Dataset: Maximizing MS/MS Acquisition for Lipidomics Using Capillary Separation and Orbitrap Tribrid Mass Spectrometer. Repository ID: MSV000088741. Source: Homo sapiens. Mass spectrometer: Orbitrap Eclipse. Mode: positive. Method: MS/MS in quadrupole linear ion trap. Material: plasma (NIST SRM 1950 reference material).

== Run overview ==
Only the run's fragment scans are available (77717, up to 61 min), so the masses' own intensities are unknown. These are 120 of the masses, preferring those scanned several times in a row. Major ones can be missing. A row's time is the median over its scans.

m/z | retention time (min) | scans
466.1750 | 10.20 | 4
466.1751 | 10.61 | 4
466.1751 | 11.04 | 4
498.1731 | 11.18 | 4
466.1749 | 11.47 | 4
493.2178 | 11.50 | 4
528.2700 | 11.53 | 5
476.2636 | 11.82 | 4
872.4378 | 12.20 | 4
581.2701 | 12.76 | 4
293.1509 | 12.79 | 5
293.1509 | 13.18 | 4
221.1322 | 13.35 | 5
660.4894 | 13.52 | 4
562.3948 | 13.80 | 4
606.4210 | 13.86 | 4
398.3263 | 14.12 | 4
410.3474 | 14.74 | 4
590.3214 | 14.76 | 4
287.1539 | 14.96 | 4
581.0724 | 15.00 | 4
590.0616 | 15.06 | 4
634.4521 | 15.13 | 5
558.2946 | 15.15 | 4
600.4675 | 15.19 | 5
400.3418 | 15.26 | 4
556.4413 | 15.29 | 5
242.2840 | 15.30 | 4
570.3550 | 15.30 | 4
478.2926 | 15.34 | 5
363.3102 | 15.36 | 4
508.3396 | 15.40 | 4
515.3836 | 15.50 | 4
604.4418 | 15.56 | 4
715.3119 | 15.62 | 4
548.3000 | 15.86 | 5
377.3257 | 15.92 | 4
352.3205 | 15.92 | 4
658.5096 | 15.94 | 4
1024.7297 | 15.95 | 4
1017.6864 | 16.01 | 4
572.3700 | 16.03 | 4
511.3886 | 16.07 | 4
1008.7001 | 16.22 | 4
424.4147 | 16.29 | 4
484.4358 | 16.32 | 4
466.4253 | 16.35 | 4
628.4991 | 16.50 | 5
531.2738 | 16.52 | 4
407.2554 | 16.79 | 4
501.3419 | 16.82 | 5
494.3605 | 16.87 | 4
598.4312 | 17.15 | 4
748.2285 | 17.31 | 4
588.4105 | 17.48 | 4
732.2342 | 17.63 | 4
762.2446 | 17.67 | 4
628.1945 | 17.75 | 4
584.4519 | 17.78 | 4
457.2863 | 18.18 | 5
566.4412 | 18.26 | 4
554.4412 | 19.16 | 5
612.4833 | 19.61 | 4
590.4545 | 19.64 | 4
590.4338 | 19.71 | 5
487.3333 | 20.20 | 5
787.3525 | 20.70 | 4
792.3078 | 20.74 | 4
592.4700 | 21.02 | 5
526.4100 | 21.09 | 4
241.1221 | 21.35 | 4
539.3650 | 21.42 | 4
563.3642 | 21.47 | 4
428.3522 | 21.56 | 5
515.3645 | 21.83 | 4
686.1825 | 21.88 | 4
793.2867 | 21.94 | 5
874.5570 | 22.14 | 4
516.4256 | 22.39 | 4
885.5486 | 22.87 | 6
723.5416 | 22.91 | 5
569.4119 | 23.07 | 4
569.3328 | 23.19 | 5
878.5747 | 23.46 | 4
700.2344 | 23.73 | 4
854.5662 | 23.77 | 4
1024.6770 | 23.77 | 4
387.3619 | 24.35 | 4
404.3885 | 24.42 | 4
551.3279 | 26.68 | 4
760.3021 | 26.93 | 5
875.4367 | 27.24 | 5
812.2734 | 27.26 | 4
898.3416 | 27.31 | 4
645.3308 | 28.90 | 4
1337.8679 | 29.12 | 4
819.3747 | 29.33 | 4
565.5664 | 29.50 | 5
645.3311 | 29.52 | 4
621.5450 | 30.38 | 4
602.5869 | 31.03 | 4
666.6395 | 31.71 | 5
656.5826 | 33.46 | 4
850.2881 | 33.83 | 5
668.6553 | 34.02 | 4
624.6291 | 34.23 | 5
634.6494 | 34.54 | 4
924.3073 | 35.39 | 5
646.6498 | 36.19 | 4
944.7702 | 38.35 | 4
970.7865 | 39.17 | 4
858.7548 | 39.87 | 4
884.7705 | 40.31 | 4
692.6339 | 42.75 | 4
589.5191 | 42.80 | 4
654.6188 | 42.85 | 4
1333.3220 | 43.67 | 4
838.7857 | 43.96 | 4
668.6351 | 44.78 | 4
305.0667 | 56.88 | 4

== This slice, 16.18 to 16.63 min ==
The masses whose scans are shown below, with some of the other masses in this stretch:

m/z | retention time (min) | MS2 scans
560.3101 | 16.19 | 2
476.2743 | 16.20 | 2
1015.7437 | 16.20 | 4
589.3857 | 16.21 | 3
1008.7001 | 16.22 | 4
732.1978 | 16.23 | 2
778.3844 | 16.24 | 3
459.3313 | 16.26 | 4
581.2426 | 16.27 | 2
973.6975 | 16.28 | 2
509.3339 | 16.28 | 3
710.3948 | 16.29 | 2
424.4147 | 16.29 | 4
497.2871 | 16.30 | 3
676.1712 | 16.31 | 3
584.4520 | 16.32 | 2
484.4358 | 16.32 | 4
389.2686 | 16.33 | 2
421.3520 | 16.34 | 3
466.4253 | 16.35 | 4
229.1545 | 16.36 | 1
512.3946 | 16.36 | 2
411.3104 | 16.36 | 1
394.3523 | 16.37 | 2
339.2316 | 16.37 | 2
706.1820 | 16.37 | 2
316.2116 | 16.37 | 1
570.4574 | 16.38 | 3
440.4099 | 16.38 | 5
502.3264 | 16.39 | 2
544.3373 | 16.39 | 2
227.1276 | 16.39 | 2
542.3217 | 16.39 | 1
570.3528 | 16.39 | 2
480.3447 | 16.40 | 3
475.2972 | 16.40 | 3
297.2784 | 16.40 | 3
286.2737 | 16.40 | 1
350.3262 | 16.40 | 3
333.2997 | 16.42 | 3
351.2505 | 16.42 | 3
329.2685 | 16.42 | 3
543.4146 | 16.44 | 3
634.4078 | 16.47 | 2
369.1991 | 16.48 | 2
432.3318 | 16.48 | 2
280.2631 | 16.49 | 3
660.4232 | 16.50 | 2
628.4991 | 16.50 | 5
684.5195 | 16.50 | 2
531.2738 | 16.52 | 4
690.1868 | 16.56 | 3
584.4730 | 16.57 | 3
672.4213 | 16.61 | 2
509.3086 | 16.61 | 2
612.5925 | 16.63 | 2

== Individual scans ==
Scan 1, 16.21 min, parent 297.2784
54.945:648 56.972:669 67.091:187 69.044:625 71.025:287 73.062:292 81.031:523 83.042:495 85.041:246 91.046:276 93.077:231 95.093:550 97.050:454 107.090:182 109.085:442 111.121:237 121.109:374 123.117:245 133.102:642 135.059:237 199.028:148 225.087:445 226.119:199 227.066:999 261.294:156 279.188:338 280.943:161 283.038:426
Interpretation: Not annotated.

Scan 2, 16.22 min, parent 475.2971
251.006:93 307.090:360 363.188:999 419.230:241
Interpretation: The ion is C28H44O4P+. A better scan would help confirm this. Much of the strong signal is not assigned to this ion.

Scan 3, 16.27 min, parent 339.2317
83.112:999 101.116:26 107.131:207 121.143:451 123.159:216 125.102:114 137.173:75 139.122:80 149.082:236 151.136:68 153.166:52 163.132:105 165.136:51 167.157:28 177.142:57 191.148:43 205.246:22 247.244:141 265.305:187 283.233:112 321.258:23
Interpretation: Unknown.

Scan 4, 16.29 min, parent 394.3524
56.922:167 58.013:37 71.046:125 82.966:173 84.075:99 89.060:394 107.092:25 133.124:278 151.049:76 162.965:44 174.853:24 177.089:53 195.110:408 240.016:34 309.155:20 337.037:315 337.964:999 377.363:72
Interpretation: The ion is C21H48NO5+. A better scan would help confirm this. Much of the strong signal is not assigned to this ion.

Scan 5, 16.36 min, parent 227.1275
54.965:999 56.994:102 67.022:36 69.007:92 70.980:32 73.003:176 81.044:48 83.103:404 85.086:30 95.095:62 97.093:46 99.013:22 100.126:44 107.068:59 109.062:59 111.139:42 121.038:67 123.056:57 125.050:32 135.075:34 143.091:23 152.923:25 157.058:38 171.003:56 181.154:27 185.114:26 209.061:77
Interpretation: The ion is C12H19O4+. A better scan would help confirm this. Much of the strong signal is not assigned to this ion.

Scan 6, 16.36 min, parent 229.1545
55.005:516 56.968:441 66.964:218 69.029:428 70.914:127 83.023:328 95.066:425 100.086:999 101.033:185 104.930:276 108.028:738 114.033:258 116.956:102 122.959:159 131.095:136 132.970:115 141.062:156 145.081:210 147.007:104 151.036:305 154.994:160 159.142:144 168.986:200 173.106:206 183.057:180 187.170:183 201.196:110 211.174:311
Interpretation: Ion formula probably C11H21N2O3+. A better scan would help confirm this.

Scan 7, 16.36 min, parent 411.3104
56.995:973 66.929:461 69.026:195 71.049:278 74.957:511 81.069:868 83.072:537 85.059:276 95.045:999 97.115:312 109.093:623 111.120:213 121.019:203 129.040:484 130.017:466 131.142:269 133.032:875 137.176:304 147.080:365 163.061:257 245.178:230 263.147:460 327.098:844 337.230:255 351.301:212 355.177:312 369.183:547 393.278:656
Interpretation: Unknown.

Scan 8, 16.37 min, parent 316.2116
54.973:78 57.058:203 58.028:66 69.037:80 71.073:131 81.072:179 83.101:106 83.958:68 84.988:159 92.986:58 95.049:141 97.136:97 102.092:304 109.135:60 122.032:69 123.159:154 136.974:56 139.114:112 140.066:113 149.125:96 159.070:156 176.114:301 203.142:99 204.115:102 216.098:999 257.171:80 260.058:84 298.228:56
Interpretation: Ion formula probably C16H30NO5+. Confidence 0.69.
Annotated peaks:
- 203.142 C14H19O+
- 102.092 C5H12NO+
- 95.049 C6H7O+
- 58.028 C2H4NO+

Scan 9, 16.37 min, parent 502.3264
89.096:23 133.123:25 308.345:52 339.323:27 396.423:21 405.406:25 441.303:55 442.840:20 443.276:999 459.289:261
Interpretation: C24H50NNaO6P+; most likely C24H50NO6P as [M+Na]+. No structure assigned. Confidence 0.82. Class: Glycerophospholipids. Another ion of the same compound would help confirm this.

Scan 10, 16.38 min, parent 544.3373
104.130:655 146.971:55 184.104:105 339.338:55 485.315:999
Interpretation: The ion is C26H52NNaO7P+. A better scan would help confirm this. Much of the strong signal is not assigned to this ion.

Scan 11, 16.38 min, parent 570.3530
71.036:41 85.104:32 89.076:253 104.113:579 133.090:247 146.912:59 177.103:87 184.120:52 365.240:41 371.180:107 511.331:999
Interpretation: Ion formula probably C28H54NNaO7P+. A better scan would help confirm this. Much of the strong signal is not assigned to this ion.

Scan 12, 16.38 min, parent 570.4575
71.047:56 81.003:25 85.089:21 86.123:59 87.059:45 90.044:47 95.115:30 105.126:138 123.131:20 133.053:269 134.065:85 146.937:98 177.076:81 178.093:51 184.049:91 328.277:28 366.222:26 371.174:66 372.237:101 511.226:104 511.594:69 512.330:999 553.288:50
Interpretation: Ion formula probably C29H64NO9+. A better scan would help confirm this. Much of the strong signal is not assigned to this ion.

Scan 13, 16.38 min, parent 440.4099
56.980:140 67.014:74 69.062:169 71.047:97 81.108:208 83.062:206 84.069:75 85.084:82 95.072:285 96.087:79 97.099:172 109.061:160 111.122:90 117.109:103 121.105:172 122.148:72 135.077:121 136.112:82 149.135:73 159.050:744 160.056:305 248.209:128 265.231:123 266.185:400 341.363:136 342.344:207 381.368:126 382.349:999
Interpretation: The ion is C27H54NO3+. A better scan would help confirm this. Much of the strong signal is not assigned to this ion.

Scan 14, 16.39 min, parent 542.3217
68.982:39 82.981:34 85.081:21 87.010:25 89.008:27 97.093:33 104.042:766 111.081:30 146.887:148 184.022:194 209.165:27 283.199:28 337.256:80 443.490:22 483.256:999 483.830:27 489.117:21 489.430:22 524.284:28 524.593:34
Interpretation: Ion formula probably C26H50NNaO7P+. Another ion of the same compound would help confirm this. Much of the strong signal is not assigned to this ion.

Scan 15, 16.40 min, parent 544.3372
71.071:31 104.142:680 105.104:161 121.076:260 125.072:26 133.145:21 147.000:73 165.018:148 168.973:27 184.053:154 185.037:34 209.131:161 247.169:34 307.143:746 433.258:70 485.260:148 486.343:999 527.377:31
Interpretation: The ion is C26H52NNaO7P+. A better scan would help confirm this. Much of the strong signal is not assigned to this ion.

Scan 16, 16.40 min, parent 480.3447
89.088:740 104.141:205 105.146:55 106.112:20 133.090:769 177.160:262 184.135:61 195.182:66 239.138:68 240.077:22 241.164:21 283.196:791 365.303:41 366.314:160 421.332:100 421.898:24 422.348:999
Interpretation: Comes out with scan 9, and together they fit one molecule, C24H50NO6P, as [M+Na]+ there and [M+H]+ here. That would make the ion C24H51NO6P+.

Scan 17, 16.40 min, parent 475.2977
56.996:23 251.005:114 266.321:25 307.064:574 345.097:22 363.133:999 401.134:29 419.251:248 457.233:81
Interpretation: The ion is C28H44O4P+. A better scan would help confirm this. Much of the strong signal is not assigned to this ion.

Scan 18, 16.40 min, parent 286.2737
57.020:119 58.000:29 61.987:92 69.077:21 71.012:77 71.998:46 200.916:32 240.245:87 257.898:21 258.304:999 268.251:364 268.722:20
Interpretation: Ion formula probably C17H36NO2+. Much of the strong signal is not assigned to this ion.

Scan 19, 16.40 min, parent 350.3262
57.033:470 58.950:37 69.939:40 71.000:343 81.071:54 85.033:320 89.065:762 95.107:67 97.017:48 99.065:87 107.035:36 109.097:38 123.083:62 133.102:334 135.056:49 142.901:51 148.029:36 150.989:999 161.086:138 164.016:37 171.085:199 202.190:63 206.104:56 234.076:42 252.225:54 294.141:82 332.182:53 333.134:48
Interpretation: The ion is C19H44NO4+. A better scan would help confirm this.

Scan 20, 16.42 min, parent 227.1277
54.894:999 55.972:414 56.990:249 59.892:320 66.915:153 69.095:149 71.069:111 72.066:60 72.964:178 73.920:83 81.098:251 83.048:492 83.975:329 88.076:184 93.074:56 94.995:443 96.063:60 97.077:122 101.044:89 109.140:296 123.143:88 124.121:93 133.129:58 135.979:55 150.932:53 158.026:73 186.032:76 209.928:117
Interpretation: The ion is C12H19O4+. A better scan would help confirm this. Much of the strong signal is not assigned to this ion.

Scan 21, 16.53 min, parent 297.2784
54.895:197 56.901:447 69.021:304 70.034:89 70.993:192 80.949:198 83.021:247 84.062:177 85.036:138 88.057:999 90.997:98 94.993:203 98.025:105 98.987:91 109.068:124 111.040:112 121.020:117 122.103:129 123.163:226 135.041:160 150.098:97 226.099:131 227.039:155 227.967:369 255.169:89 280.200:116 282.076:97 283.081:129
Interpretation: The ion is C19H37O2+. A better scan would help confirm this. Much of the strong signal is not assigned to this ion.

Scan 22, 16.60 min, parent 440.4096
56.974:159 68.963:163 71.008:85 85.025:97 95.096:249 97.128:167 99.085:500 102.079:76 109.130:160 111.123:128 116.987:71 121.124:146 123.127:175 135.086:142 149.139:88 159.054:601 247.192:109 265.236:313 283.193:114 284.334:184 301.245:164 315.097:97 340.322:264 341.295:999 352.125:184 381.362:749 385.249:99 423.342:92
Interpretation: The ion is C27H54NO3+. A better scan would help confirm this. Much of the strong signal is not assigned to this ion.

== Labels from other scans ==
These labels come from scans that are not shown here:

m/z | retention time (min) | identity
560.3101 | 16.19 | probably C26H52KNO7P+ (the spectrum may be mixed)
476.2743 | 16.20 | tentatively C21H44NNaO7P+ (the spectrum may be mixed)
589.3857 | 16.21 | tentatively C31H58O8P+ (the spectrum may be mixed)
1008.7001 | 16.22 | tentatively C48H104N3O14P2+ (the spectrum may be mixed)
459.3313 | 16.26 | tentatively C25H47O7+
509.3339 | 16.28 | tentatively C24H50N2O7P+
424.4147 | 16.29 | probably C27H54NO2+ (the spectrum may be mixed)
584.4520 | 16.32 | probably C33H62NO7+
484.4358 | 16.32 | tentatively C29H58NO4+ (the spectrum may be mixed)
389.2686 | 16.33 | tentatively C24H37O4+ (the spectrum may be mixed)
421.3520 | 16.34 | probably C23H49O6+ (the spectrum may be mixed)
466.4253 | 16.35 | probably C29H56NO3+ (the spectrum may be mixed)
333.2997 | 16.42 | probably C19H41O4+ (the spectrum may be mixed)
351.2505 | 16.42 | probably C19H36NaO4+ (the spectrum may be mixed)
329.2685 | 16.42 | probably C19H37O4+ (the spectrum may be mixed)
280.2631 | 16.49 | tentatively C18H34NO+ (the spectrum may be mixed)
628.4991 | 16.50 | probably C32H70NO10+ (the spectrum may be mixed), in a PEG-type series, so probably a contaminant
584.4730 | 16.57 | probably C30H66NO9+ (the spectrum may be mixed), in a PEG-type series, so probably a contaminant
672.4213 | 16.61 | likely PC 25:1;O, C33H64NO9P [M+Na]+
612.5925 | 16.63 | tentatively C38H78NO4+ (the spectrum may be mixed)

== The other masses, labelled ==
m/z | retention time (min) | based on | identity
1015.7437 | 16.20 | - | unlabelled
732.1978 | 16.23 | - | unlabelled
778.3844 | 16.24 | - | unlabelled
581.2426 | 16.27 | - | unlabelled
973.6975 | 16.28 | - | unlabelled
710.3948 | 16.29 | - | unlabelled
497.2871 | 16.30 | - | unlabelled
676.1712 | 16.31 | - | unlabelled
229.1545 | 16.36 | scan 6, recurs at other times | tentatively C11H21N2O3+ (perhaps background, or a peak's tail)
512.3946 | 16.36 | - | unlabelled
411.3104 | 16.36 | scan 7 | unlabelled
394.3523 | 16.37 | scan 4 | probably C21H48NO5+ (the spectrum may be mixed)
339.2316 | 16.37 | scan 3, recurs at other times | unlabelled (perhaps background, or a peak's tail)
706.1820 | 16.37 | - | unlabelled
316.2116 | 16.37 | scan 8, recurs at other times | tentatively C16H30NO5+ (perhaps background, or a peak's tail)
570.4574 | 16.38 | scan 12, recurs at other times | tentatively C29H64NO9+ (the spectrum may be mixed) (perhaps background, or a peak's tail)
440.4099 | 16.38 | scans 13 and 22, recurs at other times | probably C27H54NO3+ (the spectrum may be mixed) (perhaps background, or a peak's tail)
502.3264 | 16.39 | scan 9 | probably C24H50NO6P [M+Na]+
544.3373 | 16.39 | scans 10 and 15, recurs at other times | probably C26H52NNaO7P+ (the spectrum may be mixed) (perhaps background, or a peak's tail)
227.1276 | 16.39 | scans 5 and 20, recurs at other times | probably C12H19O4+ (the spectrum may be mixed) (perhaps background, or a peak's tail)
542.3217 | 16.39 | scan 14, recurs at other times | tentatively C26H50NNaO7P+ (the spectrum may be mixed) (perhaps background, or a peak's tail)
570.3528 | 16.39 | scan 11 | tentatively C28H54NNaO7P+ (the spectrum may be mixed)
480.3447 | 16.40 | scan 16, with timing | probably [M+H]+ of the molecule that gives 502.3264 (C24H50NO6P)
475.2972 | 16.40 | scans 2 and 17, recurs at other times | probably C28H44O4P+ (the spectrum may be mixed) (perhaps background, or a peak's tail)
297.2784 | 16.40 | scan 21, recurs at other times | probably C19H37O2+ (the spectrum may be mixed) (perhaps background, or a peak's tail)
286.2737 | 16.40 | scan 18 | tentatively C17H36NO2+ (the spectrum may be mixed)
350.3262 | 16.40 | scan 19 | probably C19H44NO4+
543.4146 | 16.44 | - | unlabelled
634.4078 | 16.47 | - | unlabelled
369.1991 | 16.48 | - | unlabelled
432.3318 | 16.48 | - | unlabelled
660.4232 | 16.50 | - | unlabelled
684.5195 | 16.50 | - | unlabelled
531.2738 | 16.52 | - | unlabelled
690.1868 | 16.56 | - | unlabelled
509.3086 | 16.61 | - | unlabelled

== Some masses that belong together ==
- At 16.39 min, 2 masses probably come from one molecule, C24H50NO6P: 502.3264 [M+Na]+ and 480.3447 [M+H]+.